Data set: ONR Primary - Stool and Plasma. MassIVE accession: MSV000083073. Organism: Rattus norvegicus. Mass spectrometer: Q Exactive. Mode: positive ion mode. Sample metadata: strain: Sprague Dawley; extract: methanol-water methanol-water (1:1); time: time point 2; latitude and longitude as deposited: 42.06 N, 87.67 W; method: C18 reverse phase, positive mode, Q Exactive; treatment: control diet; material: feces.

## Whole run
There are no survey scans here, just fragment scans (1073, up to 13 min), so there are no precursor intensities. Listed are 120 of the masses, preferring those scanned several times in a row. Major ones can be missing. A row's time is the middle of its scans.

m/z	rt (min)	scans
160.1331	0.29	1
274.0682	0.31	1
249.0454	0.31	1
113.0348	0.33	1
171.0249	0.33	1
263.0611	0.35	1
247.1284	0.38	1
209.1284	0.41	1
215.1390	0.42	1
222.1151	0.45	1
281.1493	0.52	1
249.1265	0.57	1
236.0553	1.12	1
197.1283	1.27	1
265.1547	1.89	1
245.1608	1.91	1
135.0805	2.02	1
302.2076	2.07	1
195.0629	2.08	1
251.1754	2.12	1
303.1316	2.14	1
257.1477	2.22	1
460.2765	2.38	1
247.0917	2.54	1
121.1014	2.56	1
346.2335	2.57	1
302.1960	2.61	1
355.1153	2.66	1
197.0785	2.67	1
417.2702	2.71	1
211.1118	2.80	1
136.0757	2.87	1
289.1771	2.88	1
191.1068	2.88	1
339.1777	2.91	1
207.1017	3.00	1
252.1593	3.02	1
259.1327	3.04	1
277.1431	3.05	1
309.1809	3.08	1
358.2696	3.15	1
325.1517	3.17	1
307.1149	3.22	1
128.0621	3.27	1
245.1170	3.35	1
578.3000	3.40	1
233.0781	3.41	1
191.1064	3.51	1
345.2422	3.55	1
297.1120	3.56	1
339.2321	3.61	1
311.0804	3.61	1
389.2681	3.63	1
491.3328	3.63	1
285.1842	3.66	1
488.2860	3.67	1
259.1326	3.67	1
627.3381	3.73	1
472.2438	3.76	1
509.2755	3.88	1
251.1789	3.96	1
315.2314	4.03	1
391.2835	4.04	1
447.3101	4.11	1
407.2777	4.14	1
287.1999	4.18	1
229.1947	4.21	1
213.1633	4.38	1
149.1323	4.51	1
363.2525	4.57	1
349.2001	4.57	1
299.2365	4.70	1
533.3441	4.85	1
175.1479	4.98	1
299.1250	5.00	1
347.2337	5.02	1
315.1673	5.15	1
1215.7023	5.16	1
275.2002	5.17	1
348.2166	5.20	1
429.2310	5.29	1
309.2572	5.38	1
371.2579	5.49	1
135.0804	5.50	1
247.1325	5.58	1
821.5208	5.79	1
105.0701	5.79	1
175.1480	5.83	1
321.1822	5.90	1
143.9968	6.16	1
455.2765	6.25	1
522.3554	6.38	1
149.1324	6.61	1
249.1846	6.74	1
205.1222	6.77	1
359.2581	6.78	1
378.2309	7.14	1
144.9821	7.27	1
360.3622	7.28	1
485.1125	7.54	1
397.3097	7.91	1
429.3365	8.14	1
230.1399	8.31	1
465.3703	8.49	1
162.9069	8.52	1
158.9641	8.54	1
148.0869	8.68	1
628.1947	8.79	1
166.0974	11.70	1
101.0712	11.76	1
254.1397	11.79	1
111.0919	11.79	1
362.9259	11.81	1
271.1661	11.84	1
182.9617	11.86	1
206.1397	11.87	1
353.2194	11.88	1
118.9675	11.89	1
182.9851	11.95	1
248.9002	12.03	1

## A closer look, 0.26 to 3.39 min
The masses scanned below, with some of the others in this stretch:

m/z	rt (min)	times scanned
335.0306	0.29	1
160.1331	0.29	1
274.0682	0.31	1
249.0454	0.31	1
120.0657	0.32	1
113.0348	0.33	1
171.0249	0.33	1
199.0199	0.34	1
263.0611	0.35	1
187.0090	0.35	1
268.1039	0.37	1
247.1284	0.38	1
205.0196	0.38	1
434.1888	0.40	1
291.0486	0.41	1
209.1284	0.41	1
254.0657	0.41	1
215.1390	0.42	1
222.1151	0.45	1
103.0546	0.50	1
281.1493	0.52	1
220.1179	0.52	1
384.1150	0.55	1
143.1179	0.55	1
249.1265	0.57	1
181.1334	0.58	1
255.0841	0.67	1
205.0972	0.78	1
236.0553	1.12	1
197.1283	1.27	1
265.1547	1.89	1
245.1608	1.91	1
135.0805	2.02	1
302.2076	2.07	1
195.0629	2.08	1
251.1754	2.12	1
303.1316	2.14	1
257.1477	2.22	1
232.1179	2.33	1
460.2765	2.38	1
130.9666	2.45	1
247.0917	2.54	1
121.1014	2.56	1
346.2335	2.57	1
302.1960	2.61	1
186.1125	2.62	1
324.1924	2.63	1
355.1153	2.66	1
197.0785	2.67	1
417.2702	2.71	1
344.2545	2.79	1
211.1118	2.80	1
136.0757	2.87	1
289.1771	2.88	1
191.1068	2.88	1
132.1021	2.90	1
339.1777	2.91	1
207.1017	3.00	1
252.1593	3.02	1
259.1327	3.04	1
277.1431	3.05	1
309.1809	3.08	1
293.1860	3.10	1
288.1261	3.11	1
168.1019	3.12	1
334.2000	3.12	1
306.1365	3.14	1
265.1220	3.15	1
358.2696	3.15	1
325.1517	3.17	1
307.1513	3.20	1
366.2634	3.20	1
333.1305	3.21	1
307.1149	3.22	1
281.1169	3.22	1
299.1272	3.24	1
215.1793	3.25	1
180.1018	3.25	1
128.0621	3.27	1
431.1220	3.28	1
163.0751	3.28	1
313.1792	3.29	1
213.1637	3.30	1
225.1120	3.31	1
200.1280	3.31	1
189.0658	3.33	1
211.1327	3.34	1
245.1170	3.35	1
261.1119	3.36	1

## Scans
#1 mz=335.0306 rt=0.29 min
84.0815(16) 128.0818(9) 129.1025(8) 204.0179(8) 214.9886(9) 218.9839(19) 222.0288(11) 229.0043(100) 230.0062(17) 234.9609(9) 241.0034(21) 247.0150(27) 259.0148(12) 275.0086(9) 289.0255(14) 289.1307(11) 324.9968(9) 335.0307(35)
Reads as metal adduct ion.

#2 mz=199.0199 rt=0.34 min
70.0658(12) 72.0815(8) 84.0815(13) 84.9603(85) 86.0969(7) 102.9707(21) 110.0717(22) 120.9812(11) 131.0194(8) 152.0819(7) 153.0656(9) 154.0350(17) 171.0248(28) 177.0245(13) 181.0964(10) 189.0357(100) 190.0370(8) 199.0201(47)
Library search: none. Formula: undetermined. Losses from the precursor: CO to 171.0248.

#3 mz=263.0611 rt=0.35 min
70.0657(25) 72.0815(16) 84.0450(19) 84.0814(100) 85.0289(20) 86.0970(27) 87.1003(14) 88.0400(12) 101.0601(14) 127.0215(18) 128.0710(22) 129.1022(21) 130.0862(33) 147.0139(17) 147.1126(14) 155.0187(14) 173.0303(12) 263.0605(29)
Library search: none. Tentative formulas, best first: C10H16ClN2O2S+ 0.13. Low-mass fragments fit 84.0450 C4H6NO+, 70.0657 C4H8N+.

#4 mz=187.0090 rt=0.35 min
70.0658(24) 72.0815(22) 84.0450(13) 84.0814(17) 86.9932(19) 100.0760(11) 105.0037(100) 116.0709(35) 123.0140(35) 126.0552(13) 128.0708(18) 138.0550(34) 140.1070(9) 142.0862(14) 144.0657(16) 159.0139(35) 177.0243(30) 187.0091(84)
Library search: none. Formula: undetermined. Losses from the precursor: CO to 159.0139.

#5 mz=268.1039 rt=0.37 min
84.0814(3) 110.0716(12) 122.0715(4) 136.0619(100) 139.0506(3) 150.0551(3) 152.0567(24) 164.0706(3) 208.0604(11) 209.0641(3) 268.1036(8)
[M+H]+ of C10H13N5O4, probably Adenosine, Nc1ncnc2c1ncn2C1OC(CO)C(O)C1O.
Candidates for C10H13N5O4 [M+H]+, with the chance of each: Adenosine, Nc1ncnc2c1ncn2C1OC(CO)C(O)C1O (0.72); not listed (0.28)
Annotated peaks: 110.0716: C5H8N3+ loss of C5H6N2O4; 136.0619: C5H6N5+ protonated adenine; 152.0567: C5H6N5O+ loss of C5H8O3; 268.1036: precursor

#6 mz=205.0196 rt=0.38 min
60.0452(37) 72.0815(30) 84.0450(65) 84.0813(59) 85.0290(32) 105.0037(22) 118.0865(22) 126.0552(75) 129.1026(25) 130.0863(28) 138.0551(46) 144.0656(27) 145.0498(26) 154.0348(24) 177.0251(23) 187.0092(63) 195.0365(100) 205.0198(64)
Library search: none. Formula: undetermined. Losses from the precursor: H2O to 187.0092, CO to 177.0251.

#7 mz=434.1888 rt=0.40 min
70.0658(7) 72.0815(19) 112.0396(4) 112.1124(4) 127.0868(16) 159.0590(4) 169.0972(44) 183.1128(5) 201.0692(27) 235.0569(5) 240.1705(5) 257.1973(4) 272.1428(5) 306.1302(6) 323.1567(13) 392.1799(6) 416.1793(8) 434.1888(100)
Likely formula C17H31N5O4S2 ([M+H]+, ion C17H32N5O4S2+).
Annotated peaks: 70.0658: C4H8N+; 72.0815: C4H10N+; 112.0396: C5H6NO2+; 112.1124: C7H14N+; 127.0868: C6H11N2O+; 159.0590: C6H11N2OS+; 169.0972: C8H13N2O2+; 183.1128: C9H15N2O2+; 201.0692: C8H13N2O2S+; 235.0569: C8H15N2O2S2+ loss of C9H17N3O2; 240.1705: C12H22N3O2+ loss of C5H10N2O2S2; 257.1973: C12H25N4O2+ loss of C5H7NO2S2; 272.1428: C12H22N3O2S+ loss of C5H10N2O2S; 306.1302: C12H24N3O2S2+ loss of C5H8N2O2; 323.1567: C12H27N4O2S2+ loss of C5H5NO2; 392.1799: C15H30N5O3S2+ loss of C2H2O; 416.1793: C17H30N5O3S2+ loss of H2O; 434.1888: precursor

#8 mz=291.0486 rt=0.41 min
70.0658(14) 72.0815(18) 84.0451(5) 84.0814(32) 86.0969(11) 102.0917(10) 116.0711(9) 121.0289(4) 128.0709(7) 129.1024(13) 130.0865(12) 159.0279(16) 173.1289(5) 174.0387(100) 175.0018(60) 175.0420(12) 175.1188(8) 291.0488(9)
Likely formula C10H12N4O4 ([M+K]+, ion C10H12KN4O4+). This ion alone may not settle the call.
Annotated peaks: 70.0658: C4H8N+; 72.0815: C4H10N+; 84.0451: C4H6NO+; 84.0814: C5H10N+; 116.0711: C5H10NO2+ loss of C5H2KN3O2; 128.0709: C6H10NO2+ loss of C4H2KN3O2; 174.0387: C4H6N4O4+•; 175.0018: C5H4KN4O+ loss of C5H8O3; 291.0488: precursor

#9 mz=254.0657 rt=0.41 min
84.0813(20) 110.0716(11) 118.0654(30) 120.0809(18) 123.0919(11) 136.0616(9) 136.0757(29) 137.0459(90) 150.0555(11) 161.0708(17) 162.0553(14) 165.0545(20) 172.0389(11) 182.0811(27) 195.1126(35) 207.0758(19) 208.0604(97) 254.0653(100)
Likely formula C11H11NO6 ([M+H]+, ion C11H12NO6+).
Annotated peaks: 118.0654: C8H8N+ loss of C3H4O6; 120.0809: C8H10N+ loss of C3H2O6; 136.0757: C8H10NO+ loss of C3H2O5; 150.0555: C8H8NO2+ loss of C3H4O4; 162.0553: C9H8NO2+ loss of C2H4O4; 165.0545: C9H9O3+ loss of C2H3NO3; 172.0389: C10H6NO2+; 182.0811: C9H12NO3+ loss of C2O3; 208.0604: C10H10NO4+ loss of CH2O2; 254.0653: precursor

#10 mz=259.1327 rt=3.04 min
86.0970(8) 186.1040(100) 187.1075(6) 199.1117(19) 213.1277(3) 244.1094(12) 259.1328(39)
Composition C16H19O3+; not identified further.
Annotated peaks: 186.1040: C13H14O+•; 199.1117: C14H15O+ loss of C2H4O2; 244.1094: C15H16O3+•; 259.1328: precursor

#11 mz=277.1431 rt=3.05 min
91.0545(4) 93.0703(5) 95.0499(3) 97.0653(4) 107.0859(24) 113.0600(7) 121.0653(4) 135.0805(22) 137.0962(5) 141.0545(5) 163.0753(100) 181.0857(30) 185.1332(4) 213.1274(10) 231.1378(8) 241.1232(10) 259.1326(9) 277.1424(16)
Composition C16H21O4+; not identified further.
Annotated peaks: 91.0545: C7H7+ loss of C9H14O4; 93.0703: C7H9+ loss of C9H12O4; 97.0653: C6H9O+ loss of C10H12O3; 107.0859: C8H11+ loss of C8H10O4; 113.0600: C6H9O2+ loss of C10H12O2; 135.0805: C9H11O+ loss of C7H10O3; 137.0962: C9H13O+ loss of C7H8O3; 141.0545: C7H9O3+ loss of C9H12O; 163.0753: C10H11O2+ loss of C6H10O2; 181.0857: C10H13O3+ loss of C6H8O; 185.1332: C14H17+ loss of C2H4O4; 213.1274: C15H17O+ loss of CH2O2 + H2O; 231.1378: C15H19O2+ loss of CH2O2; 241.1232: C16H17O2+ loss of 2 H2O; 259.1326: C16H19O3+ loss of H2O; 277.1424: precursor

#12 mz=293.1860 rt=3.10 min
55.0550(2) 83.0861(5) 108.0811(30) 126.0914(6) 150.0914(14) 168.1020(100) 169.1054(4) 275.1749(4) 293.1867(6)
Composition C16H25N2O3+; not identified further.
Annotated peaks: 83.0861: C6H11+; 108.0811: C7H10N+ loss of C9H15NO3; 126.0914: C7H12NO+ loss of C9H13NO2; 150.0914: C9H12NO+ loss of C7H13NO2; 168.1020: C9H14NO2+ loss of C7H11NO; 293.1867: precursor

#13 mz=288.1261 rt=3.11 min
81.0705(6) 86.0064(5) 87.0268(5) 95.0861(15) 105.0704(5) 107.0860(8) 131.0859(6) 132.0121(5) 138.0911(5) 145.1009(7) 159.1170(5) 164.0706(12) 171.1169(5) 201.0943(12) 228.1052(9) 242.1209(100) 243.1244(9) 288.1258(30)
Composition C13H22NO4S+; not identified further.
Annotated peaks: 81.0705: C6H9+; 86.0064: C3H4NS+; 87.0268: C4H7S+; 95.0861: C7H11+ loss of C6H11NO4S; 105.0704: C8H9+ loss of C5H13NO4S; 107.0860: C8H11+ loss of C5H11NO4S; 131.0859: C10H11+; 132.0121: C4H6NO2S+ loss of C9H16O2; 138.0911: C8H12NO+ loss of C5H10O3S; 145.1009: C11H13+; 159.1170: C12H15+; 164.0706: C9H10NO2+; 201.0943: C10H17O2S+ loss of C3H5NO2; 228.1052: C11H18NO2S+ loss of C2H4O2; 242.1209: C12H20NO2S+ loss of CH2O2; 288.1258: precursor

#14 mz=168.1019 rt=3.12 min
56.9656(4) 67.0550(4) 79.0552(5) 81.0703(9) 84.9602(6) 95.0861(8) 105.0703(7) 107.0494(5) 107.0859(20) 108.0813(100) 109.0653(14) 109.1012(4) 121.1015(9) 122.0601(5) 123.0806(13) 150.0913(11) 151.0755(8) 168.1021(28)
Composition C9H14NO2+; not identified further.
Annotated peaks: 67.0550: C5H7+ loss of C4H7NO2; 79.0552: C6H7+ loss of C3H7NO2; 81.0703: C6H9+ loss of C3H5NO2; 95.0861: C7H11+ loss of C2H3NO2; 105.0703: C8H9+ loss of CH5NO2; 107.0494: C7H7O+ loss of C2H7NO; 107.0859: C8H11+ loss of CH3NO2; 108.0813: C7H10N+ loss of C2H4O2; 109.0653: C7H9O+ loss of C2H5NO; 109.1012: C8H13+ loss of CHNO2; 122.0601: C7H8NO+ loss of C2H6O; 123.0806: C8H11O+ loss of CH3NO; 150.0913: C9H12NO+ loss of H2O; 151.0755: C9H11O2+ loss of NH3; 168.1021: precursor

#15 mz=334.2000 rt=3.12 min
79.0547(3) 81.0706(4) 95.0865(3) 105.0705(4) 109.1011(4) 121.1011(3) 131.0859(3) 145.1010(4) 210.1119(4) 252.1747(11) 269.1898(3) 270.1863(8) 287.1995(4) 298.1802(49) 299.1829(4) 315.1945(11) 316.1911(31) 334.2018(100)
Likely formula C19H27NO4 ([M+H]+, ion C19H28NO4+).
Candidates for C19H27NO4 [M+H]+, with the chance of each: Drotebanol, COc1ccc2c(c1OC)C13CCN(C)C(C2)C1(O)CCC(O)C3 (0.31); not listed (0.69)
Annotated peaks: 79.0547: C6H7+; 81.0706: C6H9+; 95.0865: C7H11+; 105.0705: C8H9+; 109.1011: C8H13+; 121.1011: C9H13+; 131.0859: C10H11+; 145.1010: C11H13+ loss of C8H15NO4; 252.1747: C18H22N+; 270.1863: C18H24NO+ loss of CH2O2 + H2O; 298.1802: C19H24NO2+ loss of 2 H2O; 316.1911: C19H26NO3+ loss of H2O; 334.2018: precursor

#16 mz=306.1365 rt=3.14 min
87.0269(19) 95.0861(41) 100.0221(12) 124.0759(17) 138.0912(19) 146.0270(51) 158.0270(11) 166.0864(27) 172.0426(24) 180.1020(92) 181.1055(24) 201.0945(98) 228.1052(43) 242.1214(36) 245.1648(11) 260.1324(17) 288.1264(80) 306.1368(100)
Likely formula C13H23NO5S ([M+H]+, ion C13H24NO5S+).
Annotated peaks: 87.0269: C4H7S+; 95.0861: C7H11+; 100.0221: C4H6NS+; 124.0759: C7H10NO+ loss of C6H14O4S; 138.0912: C8H12NO+ loss of C5H12O4S; 146.0270: C5H8NO2S+ loss of C8H16O3; 158.0270: C6H8NO2S+ loss of C7H16O3; 166.0864: C9H12NO2+; 172.0426: C7H10NO2S+ loss of C6H14O3; 180.1020: C10H14NO2+; 201.0945: C10H17O2S+ loss of C3H7NO3; 228.1052: C11H18NO2S+ loss of C2H6O3; 242.1214: C12H20NO2S+ loss of CH2O2 + H2O; 260.1324: C12H22NO3S+ loss of CH2O2; 288.1264: C13H22NO4S+ loss of H2O; 306.1368: precursor

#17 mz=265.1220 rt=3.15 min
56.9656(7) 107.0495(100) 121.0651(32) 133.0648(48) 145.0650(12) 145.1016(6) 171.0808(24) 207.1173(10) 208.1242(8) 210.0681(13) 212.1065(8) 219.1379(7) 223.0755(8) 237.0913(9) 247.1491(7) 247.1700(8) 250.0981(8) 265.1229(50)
Composition C18H17O2+; not identified further.
Annotated peaks: 107.0495: C7H7O+ loss of C11H10O; 121.0651: C8H9O+ loss of C10H8O; 133.0648: C9H9O+ loss of C9H8O; 145.0650: C10H9O+ loss of C8H8O; 145.1016: C11H13+ loss of C7H4O2; 171.0808: C12H11O+ loss of C6H6O; 207.1173: C16H15+ loss of C2H2O2; 210.0681: C14H10O2+•; 223.0755: C15H11O2+ loss of C3H6; 237.0913: C16H13O2+ loss of C2H4; 265.1229: precursor

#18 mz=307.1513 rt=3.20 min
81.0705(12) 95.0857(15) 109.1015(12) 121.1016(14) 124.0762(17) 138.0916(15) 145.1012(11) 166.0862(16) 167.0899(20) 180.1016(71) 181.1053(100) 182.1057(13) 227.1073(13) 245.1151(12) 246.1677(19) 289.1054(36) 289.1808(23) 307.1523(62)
Best ion formula, uncertain: C15H24NaO5+. This ion alone may not settle the call.

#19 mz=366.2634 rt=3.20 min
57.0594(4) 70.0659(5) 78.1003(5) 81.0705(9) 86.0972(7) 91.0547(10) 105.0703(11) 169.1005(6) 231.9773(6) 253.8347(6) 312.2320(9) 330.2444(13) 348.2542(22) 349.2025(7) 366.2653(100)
Composition C21H36NO4+; not identified further.
Candidates for C21H35NO4 [M+H]+, with the chance of each: CCCCCC(C)(O)C=CC1CCCC(=O)N1CC=CCCCC(=O)O (0.10); CC12CC(=NO)C3C(CCC4CC(O)CCC43C)C1CCC2C(O)CO (0.04); not listed (0.86)
Annotated peaks: 70.0659: C4H8N+; 81.0705: C6H9+; 86.0972: C5H12N+; 91.0547: C7H7+; 105.0703: C8H9+; 312.2320: C21H30NO+ loss of 3 H2O; 330.2444: C21H32NO2+ loss of 2 H2O; 348.2542: C21H34NO3+ loss of H2O; 366.2653: precursor

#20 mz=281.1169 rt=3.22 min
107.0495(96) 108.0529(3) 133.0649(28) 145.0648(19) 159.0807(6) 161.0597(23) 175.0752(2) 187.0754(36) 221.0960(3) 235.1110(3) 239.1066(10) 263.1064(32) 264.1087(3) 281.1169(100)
Composition C18H17O3+; not identified further.
Annotated peaks: 107.0495: C7H7O+ loss of C11H10O2; 133.0649: C9H9O+ loss of C9H8O2; 145.0648: C10H9O+ loss of C8H8O2; 159.0807: C11H11O+ loss of C7H6O2; 161.0597: C10H9O2+ loss of C8H8O; 187.0754: C12H11O2+ loss of C6H6O; 239.1066: C16H15O2+ loss of C2H2O; 263.1064: C18H15O2+ loss of H2O; 281.1169: precursor

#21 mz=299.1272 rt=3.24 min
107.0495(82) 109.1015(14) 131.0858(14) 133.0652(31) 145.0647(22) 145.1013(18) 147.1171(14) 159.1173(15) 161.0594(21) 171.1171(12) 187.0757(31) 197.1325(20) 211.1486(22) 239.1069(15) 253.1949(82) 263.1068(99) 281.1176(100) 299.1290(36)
[M+H]+ of C18H18O4; best candidate, uncertain: Enterolactone, O=C1OCC(Cc2cccc(O)c2)C1Cc1cccc(O)c1.
Candidates for C18H18O4 [M+H]+, with the chance of each: Enterolactone, O=C1OCC(Cc2cccc(O)c2)C1Cc1cccc(O)c1 (0.61); 4,5-bis[(3-hydroxyphenyl)methyl]oxolan-3-one, O=C1COC(Cc2cccc(O)c2)C1Cc1cccc(O)c1 (0.03); not listed (0.36)
Annotated peaks: 107.0495: C7H7O+ loss of C11H12O3; 109.1015: C8H13+ loss of C10H6O4; 131.0858: C10H11+ loss of C8H8O4; 133.0652: C9H9O+ loss of C9H10O3; 145.0647: C10H9O+ loss of C8H10O3; 145.1013: C11H13+ loss of C7H6O4; 147.1171: C11H15+ loss of C7H4O4; 159.1173: C12H15+ loss of C6H4O4; 161.0594: C10H9O2+ loss of C8H10O2; 171.1171: C13H15+ loss of C5H4O4; 187.0757: C12H11O2+ loss of C6H8O2; 197.1325: C15H17+ loss of C3H2O4; 211.1486: C16H19+ loss of C2O4; 239.1069: C16H15O2+ loss of C2H4O2; 263.1068: C18H15O2+ loss of 2 H2O; 281.1176: C18H17O3+ loss of H2O; 299.1290: precursor

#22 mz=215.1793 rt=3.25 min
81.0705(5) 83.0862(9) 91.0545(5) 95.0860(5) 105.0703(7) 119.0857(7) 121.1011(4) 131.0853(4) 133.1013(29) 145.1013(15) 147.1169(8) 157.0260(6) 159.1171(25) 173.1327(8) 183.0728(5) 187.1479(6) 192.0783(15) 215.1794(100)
Composition C16H23+; not identified further.
Annotated peaks: 81.0705: C6H9+ loss of C10H14; 83.0862: C6H11+ loss of C10H12; 91.0545: C7H7+ loss of C9H16; 95.0860: C7H11+ loss of C9H12; 105.0703: C8H9+ loss of C8H14; 119.0857: C9H11+ loss of C7H12; 121.1011: C9H13+ loss of C7H10; 131.0853: C10H11+ loss of C6H12; 133.1013: C10H13+ loss of C6H10; 145.1013: C11H13+ loss of C5H10; 147.1169: C11H15+ loss of C5H8; 159.1171: C12H15+ loss of C4H8; 173.1327: C13H17+ loss of C3H6; 187.1479: C14H19+ loss of C2H4; 215.1794: precursor

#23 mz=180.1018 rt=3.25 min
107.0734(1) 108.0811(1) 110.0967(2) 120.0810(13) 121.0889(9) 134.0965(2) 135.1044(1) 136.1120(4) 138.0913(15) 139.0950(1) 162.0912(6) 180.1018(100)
Composition C10H14NO2+; not identified further.
Annotated peaks: 110.0967: C7H12N+ loss of C3H2O2; 120.0810: C8H10N+ loss of C2H4O2; 121.0889: C8H11N+•; 134.0965: C9H12N+ loss of CH2O2; 136.1120: C9H14N+ loss of CO2; 138.0913: C8H12NO+ loss of C2H2O; 162.0912: C10H12NO+ loss of H2O; 180.1018: precursor

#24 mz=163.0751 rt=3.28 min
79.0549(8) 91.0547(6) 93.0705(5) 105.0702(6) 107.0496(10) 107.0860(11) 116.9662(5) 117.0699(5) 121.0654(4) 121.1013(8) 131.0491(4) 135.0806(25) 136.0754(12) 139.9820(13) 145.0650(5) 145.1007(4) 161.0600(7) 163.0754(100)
Composition C10H11O2+; not identified further.
Annotated peaks: 79.0549: C6H7+ loss of C4H4O2; 91.0547: C7H7+ loss of C3H4O2; 93.0705: C7H9+ loss of C3H2O2; 105.0702: C8H9+ loss of C2H2O2; 107.0496: C7H7O+ loss of C3H4O; 107.0860: C8H11+ loss of C2O2; 117.0699: C9H9+ loss of CH2O2; 121.0654: C8H9O+ loss of C2H2O; 131.0491: C9H7O+ loss of CH4O; 135.0806: C9H11O+ loss of CO; 145.0650: C10H9O+ loss of H2O; 163.0754: precursor

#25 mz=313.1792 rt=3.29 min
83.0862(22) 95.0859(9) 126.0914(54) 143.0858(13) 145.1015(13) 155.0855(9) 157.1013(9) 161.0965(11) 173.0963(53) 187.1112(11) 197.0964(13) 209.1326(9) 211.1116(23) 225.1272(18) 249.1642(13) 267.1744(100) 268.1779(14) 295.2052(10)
Composition C20H25O3+; not identified further.
Annotated peaks: 83.0862: C6H11+; 95.0859: C7H11+; 143.0858: C11H11+ loss of C9H14O3; 145.1015: C11H13+ loss of C9H12O3; 155.0855: C12H11+ loss of C8H14O3; 157.1013: C12H13+ loss of C8H12O3; 161.0965: C11H13O+ loss of C9H12O2; 173.0963: C12H13O+ loss of C8H12O2; 187.1112: C13H15O+ loss of C7H10O2; 197.0964: C14H13O+ loss of C6H12O2; 209.1326: C16H17+ loss of C4H8O3; 211.1116: C15H15O+ loss of C5H10O2; 225.1272: C16H17O+ loss of C4H8O2; 249.1642: C19H21+ loss of CH2O2 + H2O; 267.1744: C19H23O+ loss of CH2O2

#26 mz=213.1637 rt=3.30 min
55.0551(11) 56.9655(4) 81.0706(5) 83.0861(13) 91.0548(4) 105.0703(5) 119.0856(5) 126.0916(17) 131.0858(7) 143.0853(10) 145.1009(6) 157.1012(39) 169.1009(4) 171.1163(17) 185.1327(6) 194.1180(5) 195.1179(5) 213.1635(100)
Composition C16H21+; not identified further.
Annotated peaks: 55.0551: C4H7+ loss of C12H14; 81.0706: C6H9+ loss of C10H12; 83.0861: C6H11+ loss of C10H10; 91.0548: C7H7+ loss of C9H14; 105.0703: C8H9+ loss of C8H12; 119.0856: C9H11+ loss of C7H10; 131.0858: C10H11+ loss of C6H10; 143.0853: C11H11+ loss of C5H10; 145.1009: C11H13+ loss of C5H8; 157.1012: C12H13+ loss of C4H8; 169.1009: C13H13+ loss of C3H8; 171.1163: C13H15+ loss of C3H6; 185.1327: C14H17+ loss of C2H4; 213.1635: precursor

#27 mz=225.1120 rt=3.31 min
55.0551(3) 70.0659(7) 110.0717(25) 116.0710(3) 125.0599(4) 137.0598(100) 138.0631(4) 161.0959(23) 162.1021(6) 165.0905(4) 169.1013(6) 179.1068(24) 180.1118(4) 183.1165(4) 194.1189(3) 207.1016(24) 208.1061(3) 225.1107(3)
Likely formula C12H16O4 ([M+H]+, ion C12H17O4+).
Annotated peaks: 137.0598: C8H9O2+ loss of C4H8O2; 161.0959: C11H13O+ loss of CH2O2 + H2O; 165.0905: C10H13O2+ loss of C2H4O2; 179.1068: C11H15O2+ loss of CH2O2; 207.1016: C12H15O3+ loss of H2O; 225.1107: precursor

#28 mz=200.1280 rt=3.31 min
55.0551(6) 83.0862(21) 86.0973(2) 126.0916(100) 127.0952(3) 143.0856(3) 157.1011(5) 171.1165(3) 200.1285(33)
Likely formula C10H17NO3 ([M+H]+, ion C10H18NO3+).
Annotated peaks: 55.0551: C4H7+ loss of C6H11NO3; 83.0862: C6H11+ loss of C4H7NO3; 126.0916: C7H12NO+ loss of C3H6O2; 200.1285: precursor

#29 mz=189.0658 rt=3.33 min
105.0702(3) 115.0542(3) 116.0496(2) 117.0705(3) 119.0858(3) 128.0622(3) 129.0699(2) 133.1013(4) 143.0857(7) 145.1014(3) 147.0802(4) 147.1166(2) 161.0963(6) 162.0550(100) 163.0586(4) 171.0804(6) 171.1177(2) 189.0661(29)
Likely formula C10H8N2O2 ([M+H]+, ion C10H9N2O2+).
Candidates for C10H8N2O2 [M+H]+, with the chance of each: 4-oxo-1H-quinoline-2-carboxamide, NC(=O)c1cc(=O)c2ccccc2[nH]1 (0.09); 8-hydroxyquinoline-2-carboxamide, NC(=O)c1ccc2cccc(O)c2n1 (0.07); not listed (0.84)
Annotated peaks: 162.0550: C9H8NO2+ loss of HCN; 189.0661: precursor

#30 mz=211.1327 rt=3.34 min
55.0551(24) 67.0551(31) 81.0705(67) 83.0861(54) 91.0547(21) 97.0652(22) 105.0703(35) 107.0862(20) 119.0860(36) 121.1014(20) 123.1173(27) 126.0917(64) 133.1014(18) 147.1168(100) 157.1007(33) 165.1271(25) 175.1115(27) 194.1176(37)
Composition C12H19O3+; not identified further.
Annotated peaks: 55.0551: C4H7+ loss of C8H12O3; 67.0551: C5H7+ loss of C7H12O3; 81.0705: C6H9+ loss of C6H10O3; 83.0861: C6H11+ loss of C6H8O3; 91.0547: C7H7+ loss of C5H12O3; 97.0652: C6H9O+ loss of C6H10O2; 105.0703: C8H9+ loss of C4H10O3; 107.0862: C8H11+ loss of C4H8O3; 119.0860: C9H11+ loss of C3H8O3; 121.1014: C9H13+ loss of C3H6O3; 123.1173: C9H15+ loss of C3H4O3; 133.1014: C10H13+ loss of C2H6O3; 147.1168: C11H15+ loss of CH2O2 + H2O; 157.1007: C12H13+ loss of 3 H2O; 165.1271: C11H17O+ loss of CH2O2; 175.1115: C12H15O+ loss of 2 H2O

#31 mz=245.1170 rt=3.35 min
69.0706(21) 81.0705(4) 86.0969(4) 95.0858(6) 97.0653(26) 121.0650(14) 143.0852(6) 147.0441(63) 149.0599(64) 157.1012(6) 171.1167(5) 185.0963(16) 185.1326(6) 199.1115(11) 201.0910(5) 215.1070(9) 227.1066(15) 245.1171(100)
Composition C15H17O3+; not identified further.
Annotated peaks: 69.0706: C5H9+ loss of C10H8O3; 81.0705: C6H9+ loss of C9H8O3; 95.0858: C7H11+ loss of C8H6O3; 97.0653: C6H9O+ loss of C9H8O2; 121.0650: C8H9O+ loss of C7H8O2; 143.0852: C11H11+ loss of C4H6O3; 147.0441: C9H7O2+ loss of C6H10O; 149.0599: C9H9O2+ loss of C6H8O; 157.1012: C12H13+ loss of C3H4O3; 171.1167: C13H15+ loss of C2H2O3; 185.0963: C13H13O+ loss of C2H4O2; 199.1115: C14H15O+ loss of CH2O2; 201.0910: C13H13O2+ loss of C2H4O; 215.1070: C14H15O2+ loss of CH2O; 227.1066: C15H15O2+ loss of H2O; 245.1171: precursor

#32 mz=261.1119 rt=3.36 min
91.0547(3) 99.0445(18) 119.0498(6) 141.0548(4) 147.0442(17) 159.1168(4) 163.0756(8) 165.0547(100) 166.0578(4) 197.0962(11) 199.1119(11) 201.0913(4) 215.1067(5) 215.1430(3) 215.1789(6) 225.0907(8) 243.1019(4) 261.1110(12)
Composition C15H17O4+; not identified further.
Annotated peaks: 99.0445: C5H7O2+ loss of C10H10O2; 119.0498: C8H7O+ loss of C7H10O3; 147.0442: C9H7O2+ loss of C6H10O2; 163.0756: C10H11O2+ loss of C5H6O2; 165.0547: C9H9O3+ loss of C6H8O; 197.0962: C14H13O+ loss of CH2O2 + H2O; 199.1119: C14H15O+ loss of CH2O3; 201.0913: C13H13O2+ loss of C2H4O2; 215.1067: C14H15O2+ loss of CH2O2; 225.0907: C15H13O2+ loss of 2 H2O; 243.1019: C15H15O3+ loss of H2O; 261.1110: precursor

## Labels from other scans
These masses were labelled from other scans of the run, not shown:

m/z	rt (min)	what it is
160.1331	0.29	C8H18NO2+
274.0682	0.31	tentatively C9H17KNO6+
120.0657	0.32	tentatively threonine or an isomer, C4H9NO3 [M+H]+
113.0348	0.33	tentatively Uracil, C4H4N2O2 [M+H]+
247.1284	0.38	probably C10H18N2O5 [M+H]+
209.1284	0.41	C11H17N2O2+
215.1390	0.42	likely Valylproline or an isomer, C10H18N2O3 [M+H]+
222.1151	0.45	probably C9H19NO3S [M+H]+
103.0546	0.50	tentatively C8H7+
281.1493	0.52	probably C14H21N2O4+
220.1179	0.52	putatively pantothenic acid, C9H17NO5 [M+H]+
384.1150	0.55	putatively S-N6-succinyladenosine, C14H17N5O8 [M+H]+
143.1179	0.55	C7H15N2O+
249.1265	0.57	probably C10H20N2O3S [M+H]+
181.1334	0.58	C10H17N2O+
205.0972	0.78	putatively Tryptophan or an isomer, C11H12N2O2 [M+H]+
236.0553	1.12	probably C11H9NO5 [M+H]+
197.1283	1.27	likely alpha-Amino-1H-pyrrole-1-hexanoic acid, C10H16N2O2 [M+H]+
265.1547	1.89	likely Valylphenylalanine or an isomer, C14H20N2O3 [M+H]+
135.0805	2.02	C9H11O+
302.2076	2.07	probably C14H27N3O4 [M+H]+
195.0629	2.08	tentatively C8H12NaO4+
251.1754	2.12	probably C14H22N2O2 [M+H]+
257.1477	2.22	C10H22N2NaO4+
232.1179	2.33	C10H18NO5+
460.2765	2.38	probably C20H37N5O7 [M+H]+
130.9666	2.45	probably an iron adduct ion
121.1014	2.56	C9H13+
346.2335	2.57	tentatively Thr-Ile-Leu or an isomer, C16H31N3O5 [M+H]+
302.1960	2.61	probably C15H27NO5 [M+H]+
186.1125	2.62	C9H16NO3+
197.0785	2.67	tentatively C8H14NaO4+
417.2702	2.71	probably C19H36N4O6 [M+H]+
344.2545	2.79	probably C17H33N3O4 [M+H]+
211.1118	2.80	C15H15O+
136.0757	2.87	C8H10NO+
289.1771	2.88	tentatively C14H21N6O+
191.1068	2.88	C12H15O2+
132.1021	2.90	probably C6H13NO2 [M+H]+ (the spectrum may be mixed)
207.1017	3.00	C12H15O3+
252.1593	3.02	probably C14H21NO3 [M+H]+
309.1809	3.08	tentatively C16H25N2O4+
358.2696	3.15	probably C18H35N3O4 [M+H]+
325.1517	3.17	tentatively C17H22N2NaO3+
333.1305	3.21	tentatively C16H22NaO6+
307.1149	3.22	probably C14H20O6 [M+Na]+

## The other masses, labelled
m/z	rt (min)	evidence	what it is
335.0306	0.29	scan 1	probably a metal adduct ion
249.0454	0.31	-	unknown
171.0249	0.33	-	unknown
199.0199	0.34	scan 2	unknown
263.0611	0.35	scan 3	unknown
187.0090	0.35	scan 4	unknown
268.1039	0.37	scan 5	likely Adenosine, C10H13N5O4 [M+H]+
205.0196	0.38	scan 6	unknown
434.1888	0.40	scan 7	probably C17H31N5O4S2 [M+H]+
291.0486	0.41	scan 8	probably C10H12N4O4 [M+K]+
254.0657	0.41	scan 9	probably C11H11NO6 [M+H]+
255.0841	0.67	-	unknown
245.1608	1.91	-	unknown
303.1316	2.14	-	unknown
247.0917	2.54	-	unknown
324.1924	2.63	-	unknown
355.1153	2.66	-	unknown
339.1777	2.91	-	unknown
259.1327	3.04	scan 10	C16H19O3+
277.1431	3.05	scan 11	C16H21O4+
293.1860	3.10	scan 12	C16H25N2O3+
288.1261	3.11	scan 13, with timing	probably [M+H-H2O]+ of the molecule that gives 306.1365 (C13H23NO5S)
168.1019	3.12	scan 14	C9H14NO2+
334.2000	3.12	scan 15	probably C19H27NO4 [M+H]+
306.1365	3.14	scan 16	probably C13H23NO5S [M+H]+
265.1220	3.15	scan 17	C18H17O2+
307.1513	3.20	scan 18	tentatively C15H24NaO5+
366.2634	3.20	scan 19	C21H36NO4+
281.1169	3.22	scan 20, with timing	probably [M+H-H2O]+ of the molecule that gives 299.1272 (tentatively Enterolactone)
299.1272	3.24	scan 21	tentatively Enterolactone, C18H18O4 [M+H]+
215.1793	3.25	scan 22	C16H23+
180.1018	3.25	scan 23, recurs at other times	C10H14NO2+ (perhaps background, or a peak's tail)
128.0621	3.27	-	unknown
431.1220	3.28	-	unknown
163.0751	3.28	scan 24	C10H11O2+
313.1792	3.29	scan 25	C20H25O3+
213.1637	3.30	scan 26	C16H21+
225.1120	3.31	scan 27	probably C12H16O4 [M+H]+
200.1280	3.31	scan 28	probably C10H17NO3 [M+H]+
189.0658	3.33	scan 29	probably C10H8N2O2 [M+H]+
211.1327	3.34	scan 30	C12H19O3+
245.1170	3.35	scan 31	C15H17O3+
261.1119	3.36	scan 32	C15H17O4+

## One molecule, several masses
- At 3.14 min, 2 masses probably come from one molecule, C13H23NO5S: 306.1365 [M+H]+ and 288.1261 [M+H-H2O]+.
- At 3.24 min, 2 masses probably come from one molecule, tentatively Enterolactone (C18H18O4): 299.1272 [M+H]+ and 281.1169 [M+H-H2O]+.